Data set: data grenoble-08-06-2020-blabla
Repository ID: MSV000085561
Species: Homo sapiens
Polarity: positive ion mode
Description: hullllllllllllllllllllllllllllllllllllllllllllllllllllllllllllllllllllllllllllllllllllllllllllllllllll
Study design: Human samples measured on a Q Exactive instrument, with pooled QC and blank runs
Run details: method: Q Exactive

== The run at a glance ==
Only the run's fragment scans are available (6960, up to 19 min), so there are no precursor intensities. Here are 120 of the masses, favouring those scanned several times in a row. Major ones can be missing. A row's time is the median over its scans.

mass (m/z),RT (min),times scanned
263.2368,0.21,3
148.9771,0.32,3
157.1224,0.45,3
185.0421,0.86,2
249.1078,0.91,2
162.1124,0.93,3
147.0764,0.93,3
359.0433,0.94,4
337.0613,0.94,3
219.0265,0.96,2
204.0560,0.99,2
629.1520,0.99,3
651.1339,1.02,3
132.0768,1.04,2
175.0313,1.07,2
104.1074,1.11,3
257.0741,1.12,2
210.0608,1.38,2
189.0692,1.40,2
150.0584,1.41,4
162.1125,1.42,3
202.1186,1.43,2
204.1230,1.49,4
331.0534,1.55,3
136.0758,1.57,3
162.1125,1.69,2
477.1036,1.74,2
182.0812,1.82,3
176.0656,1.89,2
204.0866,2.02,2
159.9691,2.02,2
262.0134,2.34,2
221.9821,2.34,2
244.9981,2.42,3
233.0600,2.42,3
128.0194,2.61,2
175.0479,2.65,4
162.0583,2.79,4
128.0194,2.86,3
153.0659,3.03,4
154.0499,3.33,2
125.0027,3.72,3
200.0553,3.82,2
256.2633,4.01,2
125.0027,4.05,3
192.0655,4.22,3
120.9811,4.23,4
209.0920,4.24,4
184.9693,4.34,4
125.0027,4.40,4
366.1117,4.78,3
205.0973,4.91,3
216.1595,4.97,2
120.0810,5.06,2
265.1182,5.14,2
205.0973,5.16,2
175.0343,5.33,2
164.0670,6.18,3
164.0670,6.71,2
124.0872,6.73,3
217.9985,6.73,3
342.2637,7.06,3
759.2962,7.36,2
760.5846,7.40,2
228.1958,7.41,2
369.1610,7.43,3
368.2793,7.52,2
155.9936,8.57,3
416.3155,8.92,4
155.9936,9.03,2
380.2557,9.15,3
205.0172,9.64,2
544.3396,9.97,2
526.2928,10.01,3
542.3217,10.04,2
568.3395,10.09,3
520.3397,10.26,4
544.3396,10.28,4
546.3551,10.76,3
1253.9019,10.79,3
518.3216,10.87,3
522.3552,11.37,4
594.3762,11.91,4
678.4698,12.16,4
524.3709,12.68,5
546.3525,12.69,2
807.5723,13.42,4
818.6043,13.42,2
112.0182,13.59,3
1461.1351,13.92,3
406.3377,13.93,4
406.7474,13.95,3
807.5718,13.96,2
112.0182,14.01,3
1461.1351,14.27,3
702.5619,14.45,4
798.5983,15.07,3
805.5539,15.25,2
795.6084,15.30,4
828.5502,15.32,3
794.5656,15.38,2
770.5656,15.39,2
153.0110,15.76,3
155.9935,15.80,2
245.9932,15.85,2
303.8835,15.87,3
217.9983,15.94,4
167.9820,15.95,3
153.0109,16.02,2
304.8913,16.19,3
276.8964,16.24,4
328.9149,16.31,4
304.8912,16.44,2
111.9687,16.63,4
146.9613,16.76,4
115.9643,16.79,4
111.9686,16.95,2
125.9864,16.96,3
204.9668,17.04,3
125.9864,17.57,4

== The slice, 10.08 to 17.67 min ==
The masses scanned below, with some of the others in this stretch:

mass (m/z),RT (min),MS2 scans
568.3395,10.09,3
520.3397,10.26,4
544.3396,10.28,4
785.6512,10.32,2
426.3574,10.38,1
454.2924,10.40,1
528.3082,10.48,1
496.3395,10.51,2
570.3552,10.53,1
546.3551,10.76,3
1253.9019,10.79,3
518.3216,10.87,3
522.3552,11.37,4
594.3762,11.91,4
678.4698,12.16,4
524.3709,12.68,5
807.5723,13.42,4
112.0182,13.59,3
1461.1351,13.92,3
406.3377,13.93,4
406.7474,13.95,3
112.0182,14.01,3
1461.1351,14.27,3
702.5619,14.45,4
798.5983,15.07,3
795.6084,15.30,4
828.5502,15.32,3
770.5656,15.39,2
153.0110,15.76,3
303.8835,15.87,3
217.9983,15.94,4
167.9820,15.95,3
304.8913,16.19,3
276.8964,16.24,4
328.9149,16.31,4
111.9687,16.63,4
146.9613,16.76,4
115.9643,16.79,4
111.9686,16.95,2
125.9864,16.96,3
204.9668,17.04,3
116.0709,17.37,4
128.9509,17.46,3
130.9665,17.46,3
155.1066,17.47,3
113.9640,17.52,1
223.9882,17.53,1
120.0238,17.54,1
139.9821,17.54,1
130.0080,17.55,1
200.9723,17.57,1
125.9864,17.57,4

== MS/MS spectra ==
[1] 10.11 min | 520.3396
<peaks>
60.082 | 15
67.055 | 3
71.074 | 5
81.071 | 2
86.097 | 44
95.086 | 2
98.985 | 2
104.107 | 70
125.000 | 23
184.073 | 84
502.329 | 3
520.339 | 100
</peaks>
LPC 18:2, C26H50NO7P, [M+H]+; lysophosphatidylcholine by its class-specific fragments.
Assigned peaks: m/z 60.082 C3H10N+ | m/z 86.097 C5H12N+ | m/z 104.107 C5H14NO+ | m/z 125.000 C2H6O4P+ | m/z 184.073 C5H15NO4P+ | m/z 520.339 precursor

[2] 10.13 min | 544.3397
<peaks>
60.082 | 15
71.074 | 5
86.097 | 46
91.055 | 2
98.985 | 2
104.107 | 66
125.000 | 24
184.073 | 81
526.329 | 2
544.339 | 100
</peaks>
Level 3: LPC 20:4 | C28H50NO7P | [M+H]+.
Assigned peaks: m/z 60.082 C3H10N+ | m/z 86.097 C5H12N+ | m/z 104.107 C5H14NO+ | m/z 125.000 C2H6O4P+ | m/z 184.073 C5H15NO4P+ | m/z 544.339 precursor

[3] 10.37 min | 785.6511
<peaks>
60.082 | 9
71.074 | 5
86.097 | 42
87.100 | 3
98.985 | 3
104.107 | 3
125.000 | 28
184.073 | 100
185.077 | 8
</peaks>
Level 3: SM 40:2;O2 | C45H89N2O6P | [M+H]+.
Assigned peaks: m/z 60.082 C3H10N+ | m/z 86.097 C5H12N+ | m/z 125.000 C2H6O4P+ | m/z 184.073 C5H15NO4P+

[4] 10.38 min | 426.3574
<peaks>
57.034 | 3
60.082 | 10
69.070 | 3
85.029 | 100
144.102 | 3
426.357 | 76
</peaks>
Ion formula C25H48NO4+; adduct and structure open. Class: Fatty Acyls.
Assigned peaks: m/z 60.082 C3H10N+ | m/z 85.029 C4H5O2+ | m/z 426.357 precursor

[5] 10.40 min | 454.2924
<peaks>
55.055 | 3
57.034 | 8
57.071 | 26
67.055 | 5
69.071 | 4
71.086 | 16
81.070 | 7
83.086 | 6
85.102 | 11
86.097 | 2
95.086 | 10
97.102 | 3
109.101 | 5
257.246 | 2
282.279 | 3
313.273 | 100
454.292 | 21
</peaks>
Level 3: LPE 16:0 | C21H44NO7P | [M+H]+. The spectrum gives chain length, not branching or attachment site.
Assigned peaks: m/z 57.034 C3H5O+ | m/z 57.071 C4H9+ | m/z 67.055 C5H7+ | m/z 69.071 C5H9+ | m/z 71.086 C5H11+ | m/z 81.070 C6H9+ | m/z 83.086 C6H11+ | m/z 85.102 C6H13+ | m/z 95.086 C7H11+ | m/z 109.101 C8H13+ | m/z 454.292 precursor

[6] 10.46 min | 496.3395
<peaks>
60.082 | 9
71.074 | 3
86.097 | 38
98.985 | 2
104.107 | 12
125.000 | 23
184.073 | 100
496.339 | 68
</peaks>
[M+H]+ of LPC 16:0, C24H50NO7P (rule-based lipid annotation).
Assigned peaks: m/z 60.082 C3H10N+ | m/z 86.097 C5H12N+ | m/z 104.107 C5H14NO+ | m/z 125.000 C2H6O4P+ | m/z 184.073 C5H15NO4P+ | m/z 496.339 precursor

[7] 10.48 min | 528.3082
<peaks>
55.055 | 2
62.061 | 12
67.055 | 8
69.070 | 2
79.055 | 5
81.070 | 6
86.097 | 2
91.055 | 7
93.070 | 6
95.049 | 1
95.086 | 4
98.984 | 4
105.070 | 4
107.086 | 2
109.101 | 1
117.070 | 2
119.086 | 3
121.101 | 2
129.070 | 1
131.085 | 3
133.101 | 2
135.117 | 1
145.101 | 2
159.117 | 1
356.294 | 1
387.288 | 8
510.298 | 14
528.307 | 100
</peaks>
Lipid: LPE 22:5 (C27H46NO7P, [M+H]+).
Assigned peaks: m/z 55.055 C4H7+ | m/z 62.061 C2H8NO+ | m/z 67.055 C5H7+ | m/z 69.070 C5H9+ | m/z 79.055 C6H7+ | m/z 81.070 C6H9+ | m/z 91.055 C7H7+ | m/z 93.070 C7H9+ | m/z 95.049 C6H7O+ | m/z 95.086 C7H11+ | m/z 98.984 H4O4P+ | m/z 105.070 C8H9+ | m/z 107.086 C8H11+ | m/z 109.101 C8H13+ | m/z 117.070 C9H9+ | m/z 119.086 C9H11+ | m/z 121.101 C9H13+ | m/z 129.070 C10H9+ | m/z 131.085 C10H11+ | m/z 133.101 C10H13+ | m/z 135.117 C10H15+ | m/z 145.101 C11H13+ | m/z 159.117 C12H15+ | m/z 528.307 precursor

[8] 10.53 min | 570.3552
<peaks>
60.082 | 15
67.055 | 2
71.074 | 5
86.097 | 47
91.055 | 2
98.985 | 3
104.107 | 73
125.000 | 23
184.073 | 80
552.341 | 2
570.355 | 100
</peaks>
[M+H]+ of LPC 22:5, C30H52NO7P (rule-based lipid annotation).
Assigned peaks: m/z 60.082 C3H10N+ | m/z 86.097 C5H12N+ | m/z 104.107 C5H14NO+ | m/z 125.000 C2H6O4P+ | m/z 184.073 C5H15NO4P+ | m/z 570.355 precursor

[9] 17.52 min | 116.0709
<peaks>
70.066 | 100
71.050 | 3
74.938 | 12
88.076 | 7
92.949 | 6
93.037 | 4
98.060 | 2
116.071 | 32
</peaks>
[M+H]+ of C5H9NO2; probably Proline, O=C(O)C1CCCN1 or a near isomer.
Assigned peaks: m/z 70.066 C4H8N+ (loss of CH2O2) | m/z 88.076 C4H10NO+ (loss of CO) | m/z 116.071 precursor
Chance of each structure for C5H9NO2 [M+H]+: 0.36 Proline, O=C(O)C1CCCN1 | 0.64 none of these

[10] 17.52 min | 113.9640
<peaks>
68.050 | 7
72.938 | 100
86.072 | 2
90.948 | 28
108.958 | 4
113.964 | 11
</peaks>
Reads as iron adduct ion (FeC2H4NO+).

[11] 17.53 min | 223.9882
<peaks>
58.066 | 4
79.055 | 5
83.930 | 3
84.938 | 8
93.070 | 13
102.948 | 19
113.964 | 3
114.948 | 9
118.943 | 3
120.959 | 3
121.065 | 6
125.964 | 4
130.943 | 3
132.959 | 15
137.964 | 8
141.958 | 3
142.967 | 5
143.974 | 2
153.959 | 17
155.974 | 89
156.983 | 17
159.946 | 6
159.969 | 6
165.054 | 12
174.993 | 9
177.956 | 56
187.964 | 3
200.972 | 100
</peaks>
Likely inorganic or metal-containing ion.

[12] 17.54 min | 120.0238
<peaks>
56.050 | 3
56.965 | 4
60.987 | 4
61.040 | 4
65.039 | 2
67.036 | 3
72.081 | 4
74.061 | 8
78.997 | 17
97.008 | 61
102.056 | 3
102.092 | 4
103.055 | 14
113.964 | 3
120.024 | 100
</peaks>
No annotation.

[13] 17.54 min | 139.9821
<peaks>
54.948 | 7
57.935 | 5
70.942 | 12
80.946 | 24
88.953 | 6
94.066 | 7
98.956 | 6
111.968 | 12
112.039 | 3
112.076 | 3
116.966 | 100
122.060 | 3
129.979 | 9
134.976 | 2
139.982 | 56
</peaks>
Likely inorganic or metal-containing ion.

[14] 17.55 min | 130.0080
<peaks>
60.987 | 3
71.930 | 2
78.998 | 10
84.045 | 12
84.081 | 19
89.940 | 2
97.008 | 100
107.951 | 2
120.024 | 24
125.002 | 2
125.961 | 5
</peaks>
Reads as aluminium adduct ion (AlC3H5NO3+).

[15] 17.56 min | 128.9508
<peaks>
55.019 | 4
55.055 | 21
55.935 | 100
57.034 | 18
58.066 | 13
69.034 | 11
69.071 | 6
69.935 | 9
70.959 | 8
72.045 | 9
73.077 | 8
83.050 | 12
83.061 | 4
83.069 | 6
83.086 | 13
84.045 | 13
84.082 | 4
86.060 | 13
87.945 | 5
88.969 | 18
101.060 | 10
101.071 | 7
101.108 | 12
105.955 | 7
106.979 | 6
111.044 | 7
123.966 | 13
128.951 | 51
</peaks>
Likely inorganic or metal-containing ion. A better scan would help confirm this.

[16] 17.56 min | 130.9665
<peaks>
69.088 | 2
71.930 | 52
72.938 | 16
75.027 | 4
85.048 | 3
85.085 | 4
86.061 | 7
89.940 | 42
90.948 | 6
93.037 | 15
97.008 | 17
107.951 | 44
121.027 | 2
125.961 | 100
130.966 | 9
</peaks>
Likely inorganic or metal-containing ion.

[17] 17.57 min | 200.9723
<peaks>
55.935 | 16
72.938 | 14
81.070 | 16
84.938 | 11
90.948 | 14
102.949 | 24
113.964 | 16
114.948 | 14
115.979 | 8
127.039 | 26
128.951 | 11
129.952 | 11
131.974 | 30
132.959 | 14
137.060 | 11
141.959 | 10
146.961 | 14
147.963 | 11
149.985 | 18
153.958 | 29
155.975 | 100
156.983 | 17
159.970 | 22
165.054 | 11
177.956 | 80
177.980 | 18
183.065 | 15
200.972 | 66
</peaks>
Likely inorganic or metal-containing ion.

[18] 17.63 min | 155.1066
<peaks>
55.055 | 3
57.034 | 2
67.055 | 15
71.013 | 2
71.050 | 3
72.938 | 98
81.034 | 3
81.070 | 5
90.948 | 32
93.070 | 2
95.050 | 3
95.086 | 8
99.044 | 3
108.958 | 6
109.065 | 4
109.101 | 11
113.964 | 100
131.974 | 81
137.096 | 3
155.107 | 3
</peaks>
Ion C9H15O2+, likely [M+H]+ of C9H14O2; structure open. Some main peaks are unassigned, so the spectrum may be mixed.

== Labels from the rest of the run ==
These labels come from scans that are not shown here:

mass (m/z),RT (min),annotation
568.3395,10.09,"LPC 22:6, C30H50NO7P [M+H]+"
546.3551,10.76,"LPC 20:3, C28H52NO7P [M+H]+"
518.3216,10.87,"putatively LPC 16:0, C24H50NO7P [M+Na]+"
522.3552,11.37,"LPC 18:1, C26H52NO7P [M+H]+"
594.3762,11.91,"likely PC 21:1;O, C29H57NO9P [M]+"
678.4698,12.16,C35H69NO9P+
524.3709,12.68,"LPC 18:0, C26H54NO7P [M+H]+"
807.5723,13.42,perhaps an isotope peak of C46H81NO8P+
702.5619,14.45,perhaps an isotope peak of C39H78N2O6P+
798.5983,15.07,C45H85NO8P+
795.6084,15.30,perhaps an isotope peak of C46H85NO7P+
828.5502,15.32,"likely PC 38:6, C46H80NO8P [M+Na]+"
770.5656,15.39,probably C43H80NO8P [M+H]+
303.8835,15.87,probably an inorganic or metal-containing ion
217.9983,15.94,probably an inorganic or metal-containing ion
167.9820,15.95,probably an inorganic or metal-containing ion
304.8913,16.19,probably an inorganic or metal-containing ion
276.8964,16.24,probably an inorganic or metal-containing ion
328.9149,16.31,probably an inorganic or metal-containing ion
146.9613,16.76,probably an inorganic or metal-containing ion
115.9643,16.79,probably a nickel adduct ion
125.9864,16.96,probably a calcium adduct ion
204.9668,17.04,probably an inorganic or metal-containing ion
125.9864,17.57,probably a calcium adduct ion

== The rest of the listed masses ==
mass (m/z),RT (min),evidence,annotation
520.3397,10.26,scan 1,"LPC 18:2, C26H50NO7P [M+H]+"
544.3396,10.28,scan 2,"LPC 20:4, C28H50NO7P [M+H]+"
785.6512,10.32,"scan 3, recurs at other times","SM 40:2;O2, C45H89N2O6P [M+H]+ (perhaps background, or a peak's tail)"
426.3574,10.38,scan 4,C25H48NO4+
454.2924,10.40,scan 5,"LPE 16:0, C21H44NO7P [M+H]+"
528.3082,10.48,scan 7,"LPE 22:5, C27H46NO7P [M+H]+"
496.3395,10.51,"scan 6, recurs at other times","LPC 16:0, C24H50NO7P [M+H]+ (perhaps background, or a peak's tail)"
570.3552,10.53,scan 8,"LPC 22:5, C30H52NO7P [M+H]+"
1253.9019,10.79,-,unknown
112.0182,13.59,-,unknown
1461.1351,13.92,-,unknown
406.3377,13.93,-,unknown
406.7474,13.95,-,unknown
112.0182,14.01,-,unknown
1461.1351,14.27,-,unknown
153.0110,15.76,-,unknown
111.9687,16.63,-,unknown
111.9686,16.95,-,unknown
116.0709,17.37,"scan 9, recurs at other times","likely Proline or an isomer, C5H9NO2 [M+H]+ (perhaps background, or a peak's tail)"
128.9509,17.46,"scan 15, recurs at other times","probably an inorganic or metal-containing ion (perhaps background, or a peak's tail)"
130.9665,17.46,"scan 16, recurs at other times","probably an inorganic or metal-containing ion (perhaps background, or a peak's tail)"
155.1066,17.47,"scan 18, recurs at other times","probably C9H14O2 [M+H]+ (the spectrum may be mixed) (perhaps background, or a peak's tail)"
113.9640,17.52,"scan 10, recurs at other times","probably an iron adduct ion (perhaps background, or a peak's tail)"
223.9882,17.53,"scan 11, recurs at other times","probably an inorganic or metal-containing ion (perhaps background, or a peak's tail)"
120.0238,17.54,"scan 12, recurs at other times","unknown (perhaps background, or a peak's tail)"
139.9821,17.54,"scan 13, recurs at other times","probably an inorganic or metal-containing ion (perhaps background, or a peak's tail)"
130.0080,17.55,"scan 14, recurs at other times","probably an aluminium adduct ion (perhaps background, or a peak's tail)"
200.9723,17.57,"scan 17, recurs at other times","probably an inorganic or metal-containing ion (perhaps background, or a peak's tail)"